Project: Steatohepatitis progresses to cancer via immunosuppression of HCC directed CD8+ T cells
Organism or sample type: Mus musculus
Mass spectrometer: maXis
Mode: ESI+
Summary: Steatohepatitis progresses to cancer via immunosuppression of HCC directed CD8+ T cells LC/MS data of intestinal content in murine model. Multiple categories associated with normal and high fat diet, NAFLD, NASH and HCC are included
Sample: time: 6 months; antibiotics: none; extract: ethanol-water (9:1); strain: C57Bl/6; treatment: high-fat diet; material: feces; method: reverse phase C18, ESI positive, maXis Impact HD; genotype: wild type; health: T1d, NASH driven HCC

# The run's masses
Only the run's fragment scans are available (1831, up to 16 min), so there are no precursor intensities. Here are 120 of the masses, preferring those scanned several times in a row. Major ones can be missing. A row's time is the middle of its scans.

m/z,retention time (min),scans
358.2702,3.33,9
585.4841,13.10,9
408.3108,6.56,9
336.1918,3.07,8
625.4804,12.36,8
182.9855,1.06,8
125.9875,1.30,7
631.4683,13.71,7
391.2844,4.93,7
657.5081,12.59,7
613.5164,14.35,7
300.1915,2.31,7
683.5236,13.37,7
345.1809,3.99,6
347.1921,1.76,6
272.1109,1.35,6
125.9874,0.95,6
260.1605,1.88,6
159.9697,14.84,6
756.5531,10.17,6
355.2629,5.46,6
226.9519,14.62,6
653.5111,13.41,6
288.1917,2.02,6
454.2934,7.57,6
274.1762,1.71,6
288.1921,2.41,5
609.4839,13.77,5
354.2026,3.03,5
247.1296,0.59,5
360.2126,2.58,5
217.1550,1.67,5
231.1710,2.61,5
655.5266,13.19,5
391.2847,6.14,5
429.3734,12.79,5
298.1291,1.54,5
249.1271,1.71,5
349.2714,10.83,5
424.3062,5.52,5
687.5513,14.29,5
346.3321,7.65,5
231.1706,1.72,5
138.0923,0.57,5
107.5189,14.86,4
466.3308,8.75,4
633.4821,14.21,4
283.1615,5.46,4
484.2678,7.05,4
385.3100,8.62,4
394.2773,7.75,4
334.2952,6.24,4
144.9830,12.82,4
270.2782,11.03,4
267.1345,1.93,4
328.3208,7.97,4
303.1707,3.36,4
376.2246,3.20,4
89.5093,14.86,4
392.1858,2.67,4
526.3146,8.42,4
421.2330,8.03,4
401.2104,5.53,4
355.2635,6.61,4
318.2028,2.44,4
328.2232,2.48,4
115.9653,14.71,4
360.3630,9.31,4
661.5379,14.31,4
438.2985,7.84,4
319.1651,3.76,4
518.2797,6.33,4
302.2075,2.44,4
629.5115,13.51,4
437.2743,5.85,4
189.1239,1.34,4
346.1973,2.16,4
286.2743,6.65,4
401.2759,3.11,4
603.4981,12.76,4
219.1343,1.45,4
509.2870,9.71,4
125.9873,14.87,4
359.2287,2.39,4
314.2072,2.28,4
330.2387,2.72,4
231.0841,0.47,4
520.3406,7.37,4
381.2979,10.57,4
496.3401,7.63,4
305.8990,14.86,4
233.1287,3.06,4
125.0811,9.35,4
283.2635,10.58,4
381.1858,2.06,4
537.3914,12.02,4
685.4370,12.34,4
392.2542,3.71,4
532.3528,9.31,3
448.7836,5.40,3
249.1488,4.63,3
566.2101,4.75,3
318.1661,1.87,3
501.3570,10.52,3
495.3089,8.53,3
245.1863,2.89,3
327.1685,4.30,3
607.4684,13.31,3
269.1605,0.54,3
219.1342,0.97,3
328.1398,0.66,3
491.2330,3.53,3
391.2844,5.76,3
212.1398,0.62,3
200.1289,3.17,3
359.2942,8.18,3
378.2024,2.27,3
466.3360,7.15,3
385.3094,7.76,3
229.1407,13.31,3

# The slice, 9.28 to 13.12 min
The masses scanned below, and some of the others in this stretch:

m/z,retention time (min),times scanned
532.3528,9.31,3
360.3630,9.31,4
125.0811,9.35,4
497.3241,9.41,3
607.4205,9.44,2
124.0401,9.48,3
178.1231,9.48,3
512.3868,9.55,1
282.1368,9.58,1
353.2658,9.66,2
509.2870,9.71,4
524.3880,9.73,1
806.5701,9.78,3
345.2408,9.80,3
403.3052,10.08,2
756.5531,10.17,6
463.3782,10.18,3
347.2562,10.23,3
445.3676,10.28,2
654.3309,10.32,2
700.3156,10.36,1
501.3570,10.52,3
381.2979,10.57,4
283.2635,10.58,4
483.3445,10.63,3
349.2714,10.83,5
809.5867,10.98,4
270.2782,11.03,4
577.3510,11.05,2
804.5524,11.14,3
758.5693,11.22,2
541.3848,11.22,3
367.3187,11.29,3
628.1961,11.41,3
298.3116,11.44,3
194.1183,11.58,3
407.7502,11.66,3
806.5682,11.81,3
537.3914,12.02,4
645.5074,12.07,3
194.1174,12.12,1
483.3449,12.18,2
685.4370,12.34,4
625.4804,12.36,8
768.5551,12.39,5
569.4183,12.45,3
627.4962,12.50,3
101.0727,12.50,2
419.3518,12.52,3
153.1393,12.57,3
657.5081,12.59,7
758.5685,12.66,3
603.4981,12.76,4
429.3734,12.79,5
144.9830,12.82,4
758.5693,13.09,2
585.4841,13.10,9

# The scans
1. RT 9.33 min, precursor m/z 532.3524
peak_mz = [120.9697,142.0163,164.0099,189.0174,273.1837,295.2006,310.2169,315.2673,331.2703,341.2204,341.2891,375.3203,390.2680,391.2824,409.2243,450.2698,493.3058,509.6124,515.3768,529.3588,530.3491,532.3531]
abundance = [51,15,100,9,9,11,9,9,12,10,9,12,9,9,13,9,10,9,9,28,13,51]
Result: [M+Na]+ of C29H52NO4P; a weak lead is CC(C)CCCC(C)C1CCC2C3CC=C4CC(OP(=O)(O)OCCN)CCC4(C)C3CCC12C or something close to it. This ion alone may not settle the call. Confidence 0.53.
Peak formulas, by exact mass:
532.3531 = precursor
315.2673 = C20H36NaO+
164.0099 = C2H8NNaO4P+
120.9697 = C2H2O4P+

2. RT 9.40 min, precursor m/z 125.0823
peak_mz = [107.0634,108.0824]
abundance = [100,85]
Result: The ion is C5H9N4+. This scan alone may not settle the call.

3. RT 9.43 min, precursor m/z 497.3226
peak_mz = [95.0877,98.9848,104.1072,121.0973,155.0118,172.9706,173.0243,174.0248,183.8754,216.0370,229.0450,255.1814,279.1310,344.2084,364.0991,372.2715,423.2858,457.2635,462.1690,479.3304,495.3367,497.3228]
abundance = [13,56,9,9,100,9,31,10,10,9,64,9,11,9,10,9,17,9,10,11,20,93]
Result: Fragments with one fitting formula: 121.0973 C4H13N2O2+, 104.1072 C5H14NO+. No confident formula. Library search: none.

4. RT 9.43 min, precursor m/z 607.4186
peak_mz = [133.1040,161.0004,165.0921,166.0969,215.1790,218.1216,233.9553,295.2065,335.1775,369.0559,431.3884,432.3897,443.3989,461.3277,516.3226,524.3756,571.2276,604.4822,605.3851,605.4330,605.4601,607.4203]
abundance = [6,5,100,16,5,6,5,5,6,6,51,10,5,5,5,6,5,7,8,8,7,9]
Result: Ion formula probably C35H59O8+. This scan alone may not settle the call. Confidence 0.85.
Peak formulas, by exact mass:
607.4203 = precursor
461.3277 = C28H45O5+ loss of C7H14O3
295.2065 = C21H27O+
165.0921 = C10H13O2+

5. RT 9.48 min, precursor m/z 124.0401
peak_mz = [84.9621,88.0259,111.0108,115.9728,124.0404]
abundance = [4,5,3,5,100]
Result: Ion formula probably C6H6NO2+. This scan alone may not settle the call.

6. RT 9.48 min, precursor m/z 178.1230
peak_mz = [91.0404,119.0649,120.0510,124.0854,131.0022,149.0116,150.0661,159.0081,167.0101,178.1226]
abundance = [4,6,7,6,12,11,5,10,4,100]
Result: Ion formula probably C11H16NO+.

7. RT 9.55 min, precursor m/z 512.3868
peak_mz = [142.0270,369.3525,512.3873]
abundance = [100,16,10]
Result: C29H55NO4P+; most likely C29H54NO4P as [M+H]+. No structure assigned. Confidence 0.81. Likely class: Steroids and steroid derivatives.
Peak formulas, by exact mass:
512.3873 = precursor
369.3525 = C27H45+
142.0270 = C2H9NO4P+
Possible structures for C29H54NO4P [M+H]+ (probability):
CC(C)CCCC(C)C1CCC2C3CCC4CC(OP(=O)(O)OCCN)CCC4(C)C3CCC12C (in silico), p=0.16
other, p=0.84

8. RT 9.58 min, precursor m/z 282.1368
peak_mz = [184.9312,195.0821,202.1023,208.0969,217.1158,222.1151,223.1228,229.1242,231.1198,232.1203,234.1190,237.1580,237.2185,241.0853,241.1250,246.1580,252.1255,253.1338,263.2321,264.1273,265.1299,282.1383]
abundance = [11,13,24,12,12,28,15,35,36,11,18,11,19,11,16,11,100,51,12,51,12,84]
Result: Precursor loses H2O to 264.1273. No confident formula. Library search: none.

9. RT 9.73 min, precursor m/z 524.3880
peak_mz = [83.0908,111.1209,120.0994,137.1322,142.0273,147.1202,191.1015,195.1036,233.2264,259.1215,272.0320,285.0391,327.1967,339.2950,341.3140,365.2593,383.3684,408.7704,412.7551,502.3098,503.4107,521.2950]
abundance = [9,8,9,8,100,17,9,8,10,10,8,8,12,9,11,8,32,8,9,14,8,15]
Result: Ion formula probably C30H55NO4P+. This scan alone may not settle the call. Confidence 0.67.
Peak formulas, by exact mass:
383.3684 = C28H47+ loss of C2H8NO4P
327.1967 = C17H30NO3P+•
142.0273 = C2H9NO4P+

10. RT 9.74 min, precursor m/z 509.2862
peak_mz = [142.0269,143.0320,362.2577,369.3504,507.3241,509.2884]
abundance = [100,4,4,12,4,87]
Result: Ion formula probably C29H42NaO6+. This ion alone may not settle the call. Confidence 0.58.
Peak formulas, by exact mass:
509.2884 = precursor
142.0269 = C6H6O4+•

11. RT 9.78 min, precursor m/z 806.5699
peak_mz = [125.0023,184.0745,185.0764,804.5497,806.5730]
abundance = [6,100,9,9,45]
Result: C46H81NO8P+; most likely C46H80NO8P as [M+H]+. No structure assigned. Confidence 0.88. Likely class: Glycerophospholipids. This scan alone may not settle the call.
Peak formulas, by exact mass:
806.5730 = precursor
184.0745 = C5H15NO4P+

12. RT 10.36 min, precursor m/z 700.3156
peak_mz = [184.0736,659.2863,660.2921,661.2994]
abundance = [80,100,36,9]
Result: The ion is best explained as C37H44FN7O4P+.
Peak formulas, by exact mass:
659.2863 = C34H39FN7O4P+•

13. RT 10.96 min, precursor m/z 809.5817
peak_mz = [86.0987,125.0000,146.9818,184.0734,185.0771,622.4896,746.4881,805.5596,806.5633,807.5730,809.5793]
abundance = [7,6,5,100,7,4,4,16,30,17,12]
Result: Ion formula probably C43H83N2NaO8P+. This ion alone may not settle the call. Confidence 0.56.
Peak formulas, by exact mass:
622.4896 = C40H64NO4+

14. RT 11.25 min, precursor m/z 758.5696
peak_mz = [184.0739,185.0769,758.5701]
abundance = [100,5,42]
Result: Fragments are those of a phosphatidylcholine. Mass fits PC 34:2, C42H80NO8P, as [M+H]+.
Peak formulas, by exact mass:
758.5701 = precursor
184.0739 = C5H15NO4P+

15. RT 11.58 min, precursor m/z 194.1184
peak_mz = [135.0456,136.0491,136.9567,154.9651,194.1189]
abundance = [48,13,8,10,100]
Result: The ion is C11H16NO2+. Confidence 0.93.
Peak formulas, by exact mass:
194.1189 = precursor
135.0456 = C8H7O2+ loss of C3H9N

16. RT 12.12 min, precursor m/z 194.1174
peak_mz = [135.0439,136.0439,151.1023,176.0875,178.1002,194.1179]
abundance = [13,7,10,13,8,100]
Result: Ion formula probably C11H16NO2+.

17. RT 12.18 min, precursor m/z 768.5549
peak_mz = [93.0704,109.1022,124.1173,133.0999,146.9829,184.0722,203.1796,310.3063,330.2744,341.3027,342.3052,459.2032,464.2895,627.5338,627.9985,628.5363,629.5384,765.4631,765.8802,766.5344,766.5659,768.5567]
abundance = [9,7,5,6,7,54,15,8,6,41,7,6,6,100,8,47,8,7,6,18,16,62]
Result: The ion is C43H79NO8P+. Confidence 1.00. Likely class: Glycerophospholipids.
Peak formulas, by exact mass:
768.5567 = precursor
109.1022 = C8H13+
93.0704 = C7H9+

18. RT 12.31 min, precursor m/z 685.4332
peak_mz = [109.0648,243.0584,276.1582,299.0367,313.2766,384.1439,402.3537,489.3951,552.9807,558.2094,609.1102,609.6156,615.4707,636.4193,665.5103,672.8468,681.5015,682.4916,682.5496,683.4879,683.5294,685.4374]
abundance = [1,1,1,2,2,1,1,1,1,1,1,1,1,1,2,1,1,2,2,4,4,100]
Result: Ion formula probably C42H63NaO4P+. This ion alone may not settle the call.

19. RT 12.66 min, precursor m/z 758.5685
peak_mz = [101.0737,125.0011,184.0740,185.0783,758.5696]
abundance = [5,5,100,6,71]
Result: Fragments are those of a phosphatidylcholine. Mass fits PC 34:2, C42H80NO8P, as [M+H]+.
Peak formulas, by exact mass:
758.5696 = precursor
184.0740 = C5H15NO4P+
125.0011 = C2H6O4P+

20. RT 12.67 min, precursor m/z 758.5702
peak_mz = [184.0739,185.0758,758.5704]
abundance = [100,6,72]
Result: Lipid: PC 34:2 (C42H80NO8P, [M+H]+). Sum composition; the individual chains are not resolved.
Peak formulas, by exact mass:
758.5704 = precursor
184.0739 = C5H15NO4P+

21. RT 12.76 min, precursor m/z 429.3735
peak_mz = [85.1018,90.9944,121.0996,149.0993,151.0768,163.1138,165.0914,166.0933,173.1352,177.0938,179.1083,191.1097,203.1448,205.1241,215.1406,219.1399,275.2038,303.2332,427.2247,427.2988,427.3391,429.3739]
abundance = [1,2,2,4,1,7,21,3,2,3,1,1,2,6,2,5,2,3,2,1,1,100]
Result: The ion is C29H49O2+. Confidence 0.98.
Peak formulas, by exact mass:
429.3739 = precursor
303.2332 = C20H31O2+ loss of C9H18
275.2038 = C18H27O2+ loss of C11H22
219.1399 = C14H19O2+
205.1241 = C13H17O2+
203.1448 = C14H19O+
179.1083 = C11H15O2+
165.0914 = C10H13O2+
163.1138 = C11H15O+
151.0768 = C9H11O2+
85.1018 = C6H13+

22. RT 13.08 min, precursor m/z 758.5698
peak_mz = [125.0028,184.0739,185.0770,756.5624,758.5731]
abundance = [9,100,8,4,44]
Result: Level 3: PC 34:2 | C42H80NO8P | [M+H]+.
Peak formulas, by exact mass:
758.5731 = precursor
184.0739 = C5H15NO4P+

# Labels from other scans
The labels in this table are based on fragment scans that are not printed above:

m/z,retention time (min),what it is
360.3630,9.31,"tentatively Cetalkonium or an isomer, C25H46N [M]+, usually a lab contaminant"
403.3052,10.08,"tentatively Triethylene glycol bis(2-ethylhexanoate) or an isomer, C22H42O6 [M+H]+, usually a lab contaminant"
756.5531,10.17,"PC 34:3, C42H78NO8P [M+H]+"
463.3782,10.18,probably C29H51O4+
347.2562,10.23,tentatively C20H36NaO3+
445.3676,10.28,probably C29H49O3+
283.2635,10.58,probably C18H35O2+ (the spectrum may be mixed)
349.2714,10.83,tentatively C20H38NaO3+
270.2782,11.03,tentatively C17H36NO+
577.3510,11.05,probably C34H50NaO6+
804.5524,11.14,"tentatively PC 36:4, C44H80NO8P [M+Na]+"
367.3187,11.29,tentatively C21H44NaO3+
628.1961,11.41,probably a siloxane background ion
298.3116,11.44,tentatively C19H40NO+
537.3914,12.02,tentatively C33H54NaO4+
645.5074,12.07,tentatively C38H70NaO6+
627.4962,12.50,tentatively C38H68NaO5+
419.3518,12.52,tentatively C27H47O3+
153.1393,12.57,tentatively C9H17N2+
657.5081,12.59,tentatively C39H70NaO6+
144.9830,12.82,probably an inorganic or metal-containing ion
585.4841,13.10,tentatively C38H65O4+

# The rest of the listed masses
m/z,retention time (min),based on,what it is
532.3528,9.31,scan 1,"tentatively CC(C)CCCC(C)C1CCC2C3CC=C4CC(OP(=O)(O)OCCN)CCC4(C)C3CCC12C or an isomer, C29H52NO4P [M+Na]+"
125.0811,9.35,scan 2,probably C5H9N4+
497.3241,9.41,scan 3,unlabelled
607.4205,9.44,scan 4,tentatively C35H59O8+
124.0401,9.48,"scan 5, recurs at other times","tentatively C6H6NO2+ (perhaps background, or a peak's tail)"
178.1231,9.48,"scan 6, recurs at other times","tentatively C11H16NO+ (perhaps background, or a peak's tail)"
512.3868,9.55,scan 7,probably C29H54NO4P [M+H]+
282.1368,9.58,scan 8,unlabelled
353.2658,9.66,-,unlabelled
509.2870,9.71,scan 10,tentatively C29H42NaO6+
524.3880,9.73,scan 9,tentatively C30H55NO4P+
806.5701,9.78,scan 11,probably C46H80NO8P [M+H]+
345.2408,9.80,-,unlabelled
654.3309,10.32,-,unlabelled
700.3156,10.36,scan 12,C37H44FN7O4P+
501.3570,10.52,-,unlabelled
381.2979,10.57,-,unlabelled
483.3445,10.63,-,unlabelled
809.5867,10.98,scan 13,tentatively C43H83N2NaO8P+
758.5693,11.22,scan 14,"PC 34:2, C42H80NO8P [M+H]+"
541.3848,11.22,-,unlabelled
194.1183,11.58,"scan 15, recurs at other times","C11H16NO2+ (perhaps background, or a peak's tail)"
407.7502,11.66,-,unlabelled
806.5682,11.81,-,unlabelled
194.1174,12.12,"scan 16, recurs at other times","tentatively C11H16NO2+ (perhaps background, or a peak's tail)"
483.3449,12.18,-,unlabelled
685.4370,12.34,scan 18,tentatively C42H63NaO4P+
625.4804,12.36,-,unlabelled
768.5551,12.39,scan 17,C43H79NO8P+
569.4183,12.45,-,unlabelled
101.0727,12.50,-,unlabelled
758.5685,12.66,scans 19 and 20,"PC 34:2, C42H80NO8P [M+H]+"
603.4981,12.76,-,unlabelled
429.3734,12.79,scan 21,C29H49O2+
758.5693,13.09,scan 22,"PC 34:2, C42H80NO8P [M+H]+"